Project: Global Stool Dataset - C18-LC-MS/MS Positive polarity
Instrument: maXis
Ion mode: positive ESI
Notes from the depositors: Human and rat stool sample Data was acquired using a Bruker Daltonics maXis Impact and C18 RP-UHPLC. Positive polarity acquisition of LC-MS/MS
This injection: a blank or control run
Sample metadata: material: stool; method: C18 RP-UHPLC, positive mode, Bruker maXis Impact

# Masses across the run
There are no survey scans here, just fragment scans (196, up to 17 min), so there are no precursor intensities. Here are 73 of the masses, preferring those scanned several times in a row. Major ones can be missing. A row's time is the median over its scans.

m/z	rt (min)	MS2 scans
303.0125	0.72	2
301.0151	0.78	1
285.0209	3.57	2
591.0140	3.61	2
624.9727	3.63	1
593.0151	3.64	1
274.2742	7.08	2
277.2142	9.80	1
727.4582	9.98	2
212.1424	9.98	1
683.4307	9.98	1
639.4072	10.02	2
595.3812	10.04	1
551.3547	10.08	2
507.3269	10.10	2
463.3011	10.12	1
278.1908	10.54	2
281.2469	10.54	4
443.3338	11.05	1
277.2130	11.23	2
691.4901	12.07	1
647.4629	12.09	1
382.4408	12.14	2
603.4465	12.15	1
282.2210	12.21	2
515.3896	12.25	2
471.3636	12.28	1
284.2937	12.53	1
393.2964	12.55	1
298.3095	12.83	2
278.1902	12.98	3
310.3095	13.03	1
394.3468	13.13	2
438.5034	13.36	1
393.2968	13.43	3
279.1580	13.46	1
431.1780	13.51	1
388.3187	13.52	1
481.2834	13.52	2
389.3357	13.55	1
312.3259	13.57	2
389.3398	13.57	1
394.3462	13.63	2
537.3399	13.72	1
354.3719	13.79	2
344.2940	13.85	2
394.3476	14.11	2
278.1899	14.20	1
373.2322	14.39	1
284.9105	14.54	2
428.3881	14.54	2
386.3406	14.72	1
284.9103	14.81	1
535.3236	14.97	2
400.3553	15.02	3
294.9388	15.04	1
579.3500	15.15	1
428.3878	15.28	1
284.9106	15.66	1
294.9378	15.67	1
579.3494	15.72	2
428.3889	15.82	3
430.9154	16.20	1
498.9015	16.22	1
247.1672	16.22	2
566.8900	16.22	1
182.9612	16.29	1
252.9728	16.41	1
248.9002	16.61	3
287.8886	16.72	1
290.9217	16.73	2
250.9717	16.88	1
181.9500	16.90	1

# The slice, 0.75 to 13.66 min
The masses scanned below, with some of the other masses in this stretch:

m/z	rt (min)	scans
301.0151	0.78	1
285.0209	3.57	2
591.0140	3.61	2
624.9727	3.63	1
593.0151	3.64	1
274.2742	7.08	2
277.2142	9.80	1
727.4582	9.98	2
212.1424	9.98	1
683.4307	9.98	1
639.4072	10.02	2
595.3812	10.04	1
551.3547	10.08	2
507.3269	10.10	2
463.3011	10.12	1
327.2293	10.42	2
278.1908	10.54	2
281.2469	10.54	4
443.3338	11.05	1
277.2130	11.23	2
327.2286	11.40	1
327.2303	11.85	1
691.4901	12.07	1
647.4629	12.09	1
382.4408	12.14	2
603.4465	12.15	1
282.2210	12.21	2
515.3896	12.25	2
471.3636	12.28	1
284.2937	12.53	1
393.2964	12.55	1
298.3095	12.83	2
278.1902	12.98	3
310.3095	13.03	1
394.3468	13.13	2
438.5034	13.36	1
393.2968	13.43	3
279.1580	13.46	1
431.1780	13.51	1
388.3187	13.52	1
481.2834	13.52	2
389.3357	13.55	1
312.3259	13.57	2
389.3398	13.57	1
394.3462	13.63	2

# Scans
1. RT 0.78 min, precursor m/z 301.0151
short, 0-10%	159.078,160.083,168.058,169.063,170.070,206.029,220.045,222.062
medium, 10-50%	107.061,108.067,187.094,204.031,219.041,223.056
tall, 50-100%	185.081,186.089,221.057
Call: Losses from the precursor: SO3 to 221.057. Ranked ion formulas (unconfirmed): C10H10ClN4O3S+ 0.15.

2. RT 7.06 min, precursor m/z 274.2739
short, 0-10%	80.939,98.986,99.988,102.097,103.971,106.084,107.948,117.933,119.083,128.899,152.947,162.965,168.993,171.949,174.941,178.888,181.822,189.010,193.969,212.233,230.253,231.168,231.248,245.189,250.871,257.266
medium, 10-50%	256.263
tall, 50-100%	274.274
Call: The ion is C16H36NO2+.

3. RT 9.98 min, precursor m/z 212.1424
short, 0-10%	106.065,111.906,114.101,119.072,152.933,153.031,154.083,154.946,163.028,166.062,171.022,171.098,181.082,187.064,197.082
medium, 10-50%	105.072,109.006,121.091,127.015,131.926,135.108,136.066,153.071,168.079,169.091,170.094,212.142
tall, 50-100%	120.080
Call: Likely formula C15H17N ([M+H]+, ion C15H18N+). Confidence 0.89.
Assigned peaks:
  106.065 C7H8N+ loss of C8H10
  120.080 C8H10N+ loss of C7H8
  153.071 C12H9+ loss of C3H9N
  168.079 C12H10N+ loss of C3H8
  212.142 C15H18N+ precursor

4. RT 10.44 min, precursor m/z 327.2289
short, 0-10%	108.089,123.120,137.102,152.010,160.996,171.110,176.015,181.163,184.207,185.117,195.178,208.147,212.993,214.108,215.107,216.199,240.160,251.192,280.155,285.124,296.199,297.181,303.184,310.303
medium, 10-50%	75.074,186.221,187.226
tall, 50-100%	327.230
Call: Best ion formula, uncertain: C20H32NaO2+. This scan alone may not settle the call.

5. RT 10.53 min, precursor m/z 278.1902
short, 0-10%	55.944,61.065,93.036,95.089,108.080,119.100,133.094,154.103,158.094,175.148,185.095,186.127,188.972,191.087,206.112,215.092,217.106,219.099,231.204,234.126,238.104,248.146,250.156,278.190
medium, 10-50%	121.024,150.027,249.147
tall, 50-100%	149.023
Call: Best ion formula, uncertain: C20H24N+. This scan alone may not settle the call. Much of the strong signal is not assigned to this ion.

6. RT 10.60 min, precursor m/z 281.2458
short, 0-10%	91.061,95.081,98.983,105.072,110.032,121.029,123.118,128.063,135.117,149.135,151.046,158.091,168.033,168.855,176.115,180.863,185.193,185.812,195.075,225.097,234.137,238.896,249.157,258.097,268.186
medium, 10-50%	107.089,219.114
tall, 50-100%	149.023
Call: The ion is C18H33O2+. This scan alone may not settle the call. Much of the strong signal is not assigned to this ion.

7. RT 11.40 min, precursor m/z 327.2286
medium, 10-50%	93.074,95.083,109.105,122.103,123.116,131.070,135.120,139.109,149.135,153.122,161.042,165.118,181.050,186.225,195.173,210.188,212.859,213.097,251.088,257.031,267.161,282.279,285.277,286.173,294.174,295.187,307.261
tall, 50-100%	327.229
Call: Best ion formula, uncertain: C20H32NaO2+. This scan alone may not settle the call. Much of the strong signal is not assigned to this ion.

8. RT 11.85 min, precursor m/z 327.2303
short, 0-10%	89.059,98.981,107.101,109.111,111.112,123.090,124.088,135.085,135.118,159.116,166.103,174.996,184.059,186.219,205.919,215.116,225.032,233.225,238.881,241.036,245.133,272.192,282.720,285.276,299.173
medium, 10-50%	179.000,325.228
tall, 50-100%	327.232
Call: Best ion formula, uncertain: C20H32NaO2+. This scan alone may not settle the call.

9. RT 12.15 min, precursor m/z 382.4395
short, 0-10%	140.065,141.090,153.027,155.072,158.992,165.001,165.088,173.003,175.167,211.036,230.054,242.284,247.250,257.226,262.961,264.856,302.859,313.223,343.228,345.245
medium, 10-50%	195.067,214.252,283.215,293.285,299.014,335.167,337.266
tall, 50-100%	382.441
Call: Best ion formula, uncertain: C26H56N+.

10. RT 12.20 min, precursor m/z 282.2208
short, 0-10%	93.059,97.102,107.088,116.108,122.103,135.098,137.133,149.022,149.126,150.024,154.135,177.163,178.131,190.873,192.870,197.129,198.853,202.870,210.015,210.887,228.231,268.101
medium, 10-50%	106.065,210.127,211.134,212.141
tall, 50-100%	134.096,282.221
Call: Tentatively DBDPA, CC(C)(C)c1ccc(Nc2ccc(C(C)(C)C)cc2)cc1 or a related isomer (C20H27N, [M+H]+). Confidence 0.65. Likely class: Benzene and substituted derivatives.
Ranked candidates for C20H27N [M+H]+:
  DBDPA, CC(C)(C)c1ccc(Nc2ccc(C(C)(C)C)cc2)cc1 0.43
  N-phenyl-4-(2,4,4-trimethylpentan-2-yl)aniline, CC(C)(C)CC(C)(C)c1ccc(Nc2ccccc2)cc1 0.19
  not listed 0.38
Assigned peaks:
  97.102 C7H13+ loss of C13H15N
  106.065 C7H8N+ loss of C13H20
  134.096 C9H12N+ loss of C11H16
  137.133 C10H17+ loss of C10H11N
  177.163 C13H21+ loss of C7H7N
  210.127 C15H16N+ loss of C5H12
  282.221 C20H28N+ precursor

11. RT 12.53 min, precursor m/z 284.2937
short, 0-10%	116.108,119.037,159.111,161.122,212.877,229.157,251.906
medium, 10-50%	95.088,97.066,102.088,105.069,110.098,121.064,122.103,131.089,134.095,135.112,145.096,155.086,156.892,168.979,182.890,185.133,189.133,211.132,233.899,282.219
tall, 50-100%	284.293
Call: Best ion formula, uncertain: C18H38NO+. Much of the strong signal is not assigned to this ion.

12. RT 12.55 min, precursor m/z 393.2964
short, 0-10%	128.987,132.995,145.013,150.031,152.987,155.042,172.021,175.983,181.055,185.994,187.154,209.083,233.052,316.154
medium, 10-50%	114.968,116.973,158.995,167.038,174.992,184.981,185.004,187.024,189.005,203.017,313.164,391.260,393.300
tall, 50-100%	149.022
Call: No annotation.

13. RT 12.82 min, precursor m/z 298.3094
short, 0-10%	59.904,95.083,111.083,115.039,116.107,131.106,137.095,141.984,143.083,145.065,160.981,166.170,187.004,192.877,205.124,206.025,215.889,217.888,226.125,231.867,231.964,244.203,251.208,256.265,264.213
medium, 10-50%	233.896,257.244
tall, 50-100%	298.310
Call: Best ion formula, uncertain: C19H40NO+.

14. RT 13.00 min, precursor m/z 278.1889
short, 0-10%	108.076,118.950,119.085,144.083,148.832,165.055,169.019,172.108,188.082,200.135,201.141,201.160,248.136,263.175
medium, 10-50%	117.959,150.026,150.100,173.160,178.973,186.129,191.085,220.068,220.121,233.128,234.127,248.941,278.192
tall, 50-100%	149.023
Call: Best ion formula, uncertain: C20H24N+. This scan alone may not settle the call. Much of the strong signal is not assigned to this ion.

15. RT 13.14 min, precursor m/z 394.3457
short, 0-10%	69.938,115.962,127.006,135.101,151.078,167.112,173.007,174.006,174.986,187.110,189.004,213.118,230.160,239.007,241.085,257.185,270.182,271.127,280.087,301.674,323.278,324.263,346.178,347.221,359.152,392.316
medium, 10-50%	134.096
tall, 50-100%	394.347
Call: By mass alone: 134.096 C9H12N+.

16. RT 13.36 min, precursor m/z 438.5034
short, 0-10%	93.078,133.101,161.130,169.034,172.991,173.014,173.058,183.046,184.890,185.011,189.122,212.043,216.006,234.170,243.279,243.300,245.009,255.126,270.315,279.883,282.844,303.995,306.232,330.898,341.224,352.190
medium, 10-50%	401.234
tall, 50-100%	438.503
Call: Best ion formula, uncertain: C30H64N+. This scan alone may not settle the call.

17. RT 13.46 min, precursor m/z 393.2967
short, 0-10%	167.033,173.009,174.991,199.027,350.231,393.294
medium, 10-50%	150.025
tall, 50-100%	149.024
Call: Best ion formula, uncertain: C24H41O4+. This scan alone may not settle the call. Confidence 0.70.
Assigned peaks:
  149.024 C8H5O3+
  167.033 C8H7O4+

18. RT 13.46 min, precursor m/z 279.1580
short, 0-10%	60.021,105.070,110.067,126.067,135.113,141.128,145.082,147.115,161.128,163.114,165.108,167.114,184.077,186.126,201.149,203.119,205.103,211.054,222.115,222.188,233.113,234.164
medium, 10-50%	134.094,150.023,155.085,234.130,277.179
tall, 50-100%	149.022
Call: Likely formula C16H22O4 ([M+H]+, ion C16H23O4+). Confidence 0.82. Likely class: Benzene and substituted derivatives.
Assigned peaks:
  105.070 C8H9+ loss of C8H14O4
  141.128 C9H17O+ loss of C7H6O3
  149.022 C8H5O3+ loss of C8H18O

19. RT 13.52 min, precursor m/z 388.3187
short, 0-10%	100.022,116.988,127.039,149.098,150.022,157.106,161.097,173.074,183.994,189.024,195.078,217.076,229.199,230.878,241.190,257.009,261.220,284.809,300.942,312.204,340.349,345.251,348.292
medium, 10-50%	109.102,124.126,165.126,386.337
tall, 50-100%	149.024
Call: Best ion formula, uncertain: C25H42NO2+. This scan alone may not settle the call. Much of the strong signal is not assigned to this ion.

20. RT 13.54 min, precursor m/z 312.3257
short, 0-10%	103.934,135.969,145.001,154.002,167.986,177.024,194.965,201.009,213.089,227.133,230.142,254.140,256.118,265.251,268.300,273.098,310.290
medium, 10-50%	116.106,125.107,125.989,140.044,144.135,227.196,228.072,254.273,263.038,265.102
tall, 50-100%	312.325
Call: Best ion formula, uncertain: C20H42NO+.

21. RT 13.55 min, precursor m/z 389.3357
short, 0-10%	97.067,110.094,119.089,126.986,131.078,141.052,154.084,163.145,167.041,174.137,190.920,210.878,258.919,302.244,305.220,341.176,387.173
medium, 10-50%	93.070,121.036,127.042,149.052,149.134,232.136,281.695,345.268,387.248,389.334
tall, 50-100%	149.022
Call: By mass alone: 93.070 C7H9+.

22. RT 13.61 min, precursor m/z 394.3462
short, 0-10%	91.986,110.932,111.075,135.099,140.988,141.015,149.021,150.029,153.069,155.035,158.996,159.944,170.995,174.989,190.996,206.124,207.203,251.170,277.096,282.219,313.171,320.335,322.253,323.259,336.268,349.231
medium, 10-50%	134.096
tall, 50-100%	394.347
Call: Tentatively DODPA, CC(C)(C)CC(C)(C)c1ccc(Nc2ccc(C(C)(C)CC(C)(C)C)cc2)cc1 (C28H43N, [M+H]+). Confidence 0.60. Likely class: Benzene and substituted derivatives.
Ranked candidates for C28H43N [M+H]+:
  DODPA, CC(C)(C)CC(C)(C)c1ccc(Nc2ccc(C(C)(C)CC(C)(C)C)cc2)cc1 0.60
  CCC(C)CC(C)(C)c1ccc(Nc2ccc(C(C)(C)CC(C)(C)C)cc2)cc1 0.06
  not listed 0.34
Assigned peaks:
  134.096 C9H12N+
  153.069 C12H9+
  282.219 C20H28N+ loss of C8H16
  322.253 C23H32N+ loss of C5H12
  336.268 C24H34N+ loss of C4H10
  394.347 C28H44N+ precursor

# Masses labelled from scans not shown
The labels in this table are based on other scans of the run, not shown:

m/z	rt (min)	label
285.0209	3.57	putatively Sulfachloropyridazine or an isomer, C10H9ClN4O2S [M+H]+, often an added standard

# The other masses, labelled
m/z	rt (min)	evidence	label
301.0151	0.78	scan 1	unlabelled
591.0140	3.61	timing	probably [2M+Na]+ of the molecule that gives 285.0209 (putatively Sulfachloropyridazine or an isomer), often an added standard
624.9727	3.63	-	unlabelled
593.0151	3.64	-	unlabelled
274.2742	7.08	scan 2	probably C16H36NO2+
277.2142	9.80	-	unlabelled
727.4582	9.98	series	likely an ethoxylated polymer, in a series with steps of C2H4O
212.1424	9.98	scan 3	probably C15H17N [M+H]+
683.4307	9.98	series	likely an ethoxylated polymer, in a series with steps of C2H4O
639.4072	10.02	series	likely an ethoxylated polymer, in a series with steps of C2H4O
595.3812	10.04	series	likely an ethoxylated polymer, in a series with steps of C2H4O
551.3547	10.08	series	likely an ethoxylated polymer, in a series with steps of C2H4O
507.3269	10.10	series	likely an ethoxylated polymer, in a series with steps of C2H4O
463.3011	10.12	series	likely an ethoxylated polymer, in a series with steps of C2H4O
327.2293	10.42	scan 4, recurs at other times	tentatively C20H32NaO2+ (perhaps background, or a peak's tail)
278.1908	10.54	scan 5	tentatively C20H24N+ (the spectrum may be mixed)
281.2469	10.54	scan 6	probably C18H33O2+ (the spectrum may be mixed)
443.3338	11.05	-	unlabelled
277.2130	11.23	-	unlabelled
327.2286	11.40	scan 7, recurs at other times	tentatively C20H32NaO2+ (the spectrum may be mixed) (perhaps background, or a peak's tail)
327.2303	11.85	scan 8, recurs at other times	tentatively C20H32NaO2+ (perhaps background, or a peak's tail)
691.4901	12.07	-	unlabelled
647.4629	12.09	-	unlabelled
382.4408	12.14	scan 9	tentatively C26H56N+
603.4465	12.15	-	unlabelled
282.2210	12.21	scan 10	tentatively DBDPA or an isomer, C20H27N [M+H]+, usually a lab contaminant
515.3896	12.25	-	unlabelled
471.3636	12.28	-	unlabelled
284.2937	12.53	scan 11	tentatively C18H38NO+ (the spectrum may be mixed)
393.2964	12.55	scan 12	unlabelled
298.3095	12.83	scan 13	tentatively C19H40NO+
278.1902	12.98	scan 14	tentatively C20H24N+ (the spectrum may be mixed)
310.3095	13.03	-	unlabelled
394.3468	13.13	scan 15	unlabelled
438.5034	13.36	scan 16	tentatively C30H64N+
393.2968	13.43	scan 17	tentatively C24H41O4+
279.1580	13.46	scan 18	probably C16H22O4 [M+H]+
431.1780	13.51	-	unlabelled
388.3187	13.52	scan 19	tentatively C25H42NO2+ (the spectrum may be mixed)
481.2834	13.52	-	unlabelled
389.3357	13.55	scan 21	unlabelled
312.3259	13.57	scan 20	tentatively C20H42NO+
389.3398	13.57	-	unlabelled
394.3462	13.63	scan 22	tentatively DODPA, C28H43N [M+H]+, usually a lab contaminant

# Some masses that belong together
- At 3.57 min, 2 masses probably come from one molecule, putatively Sulfachloropyridazine or an isomer (C10H9ClN4O2S), often an added standard: 285.0209 [M+H]+ and 591.0140 [2M+Na]+.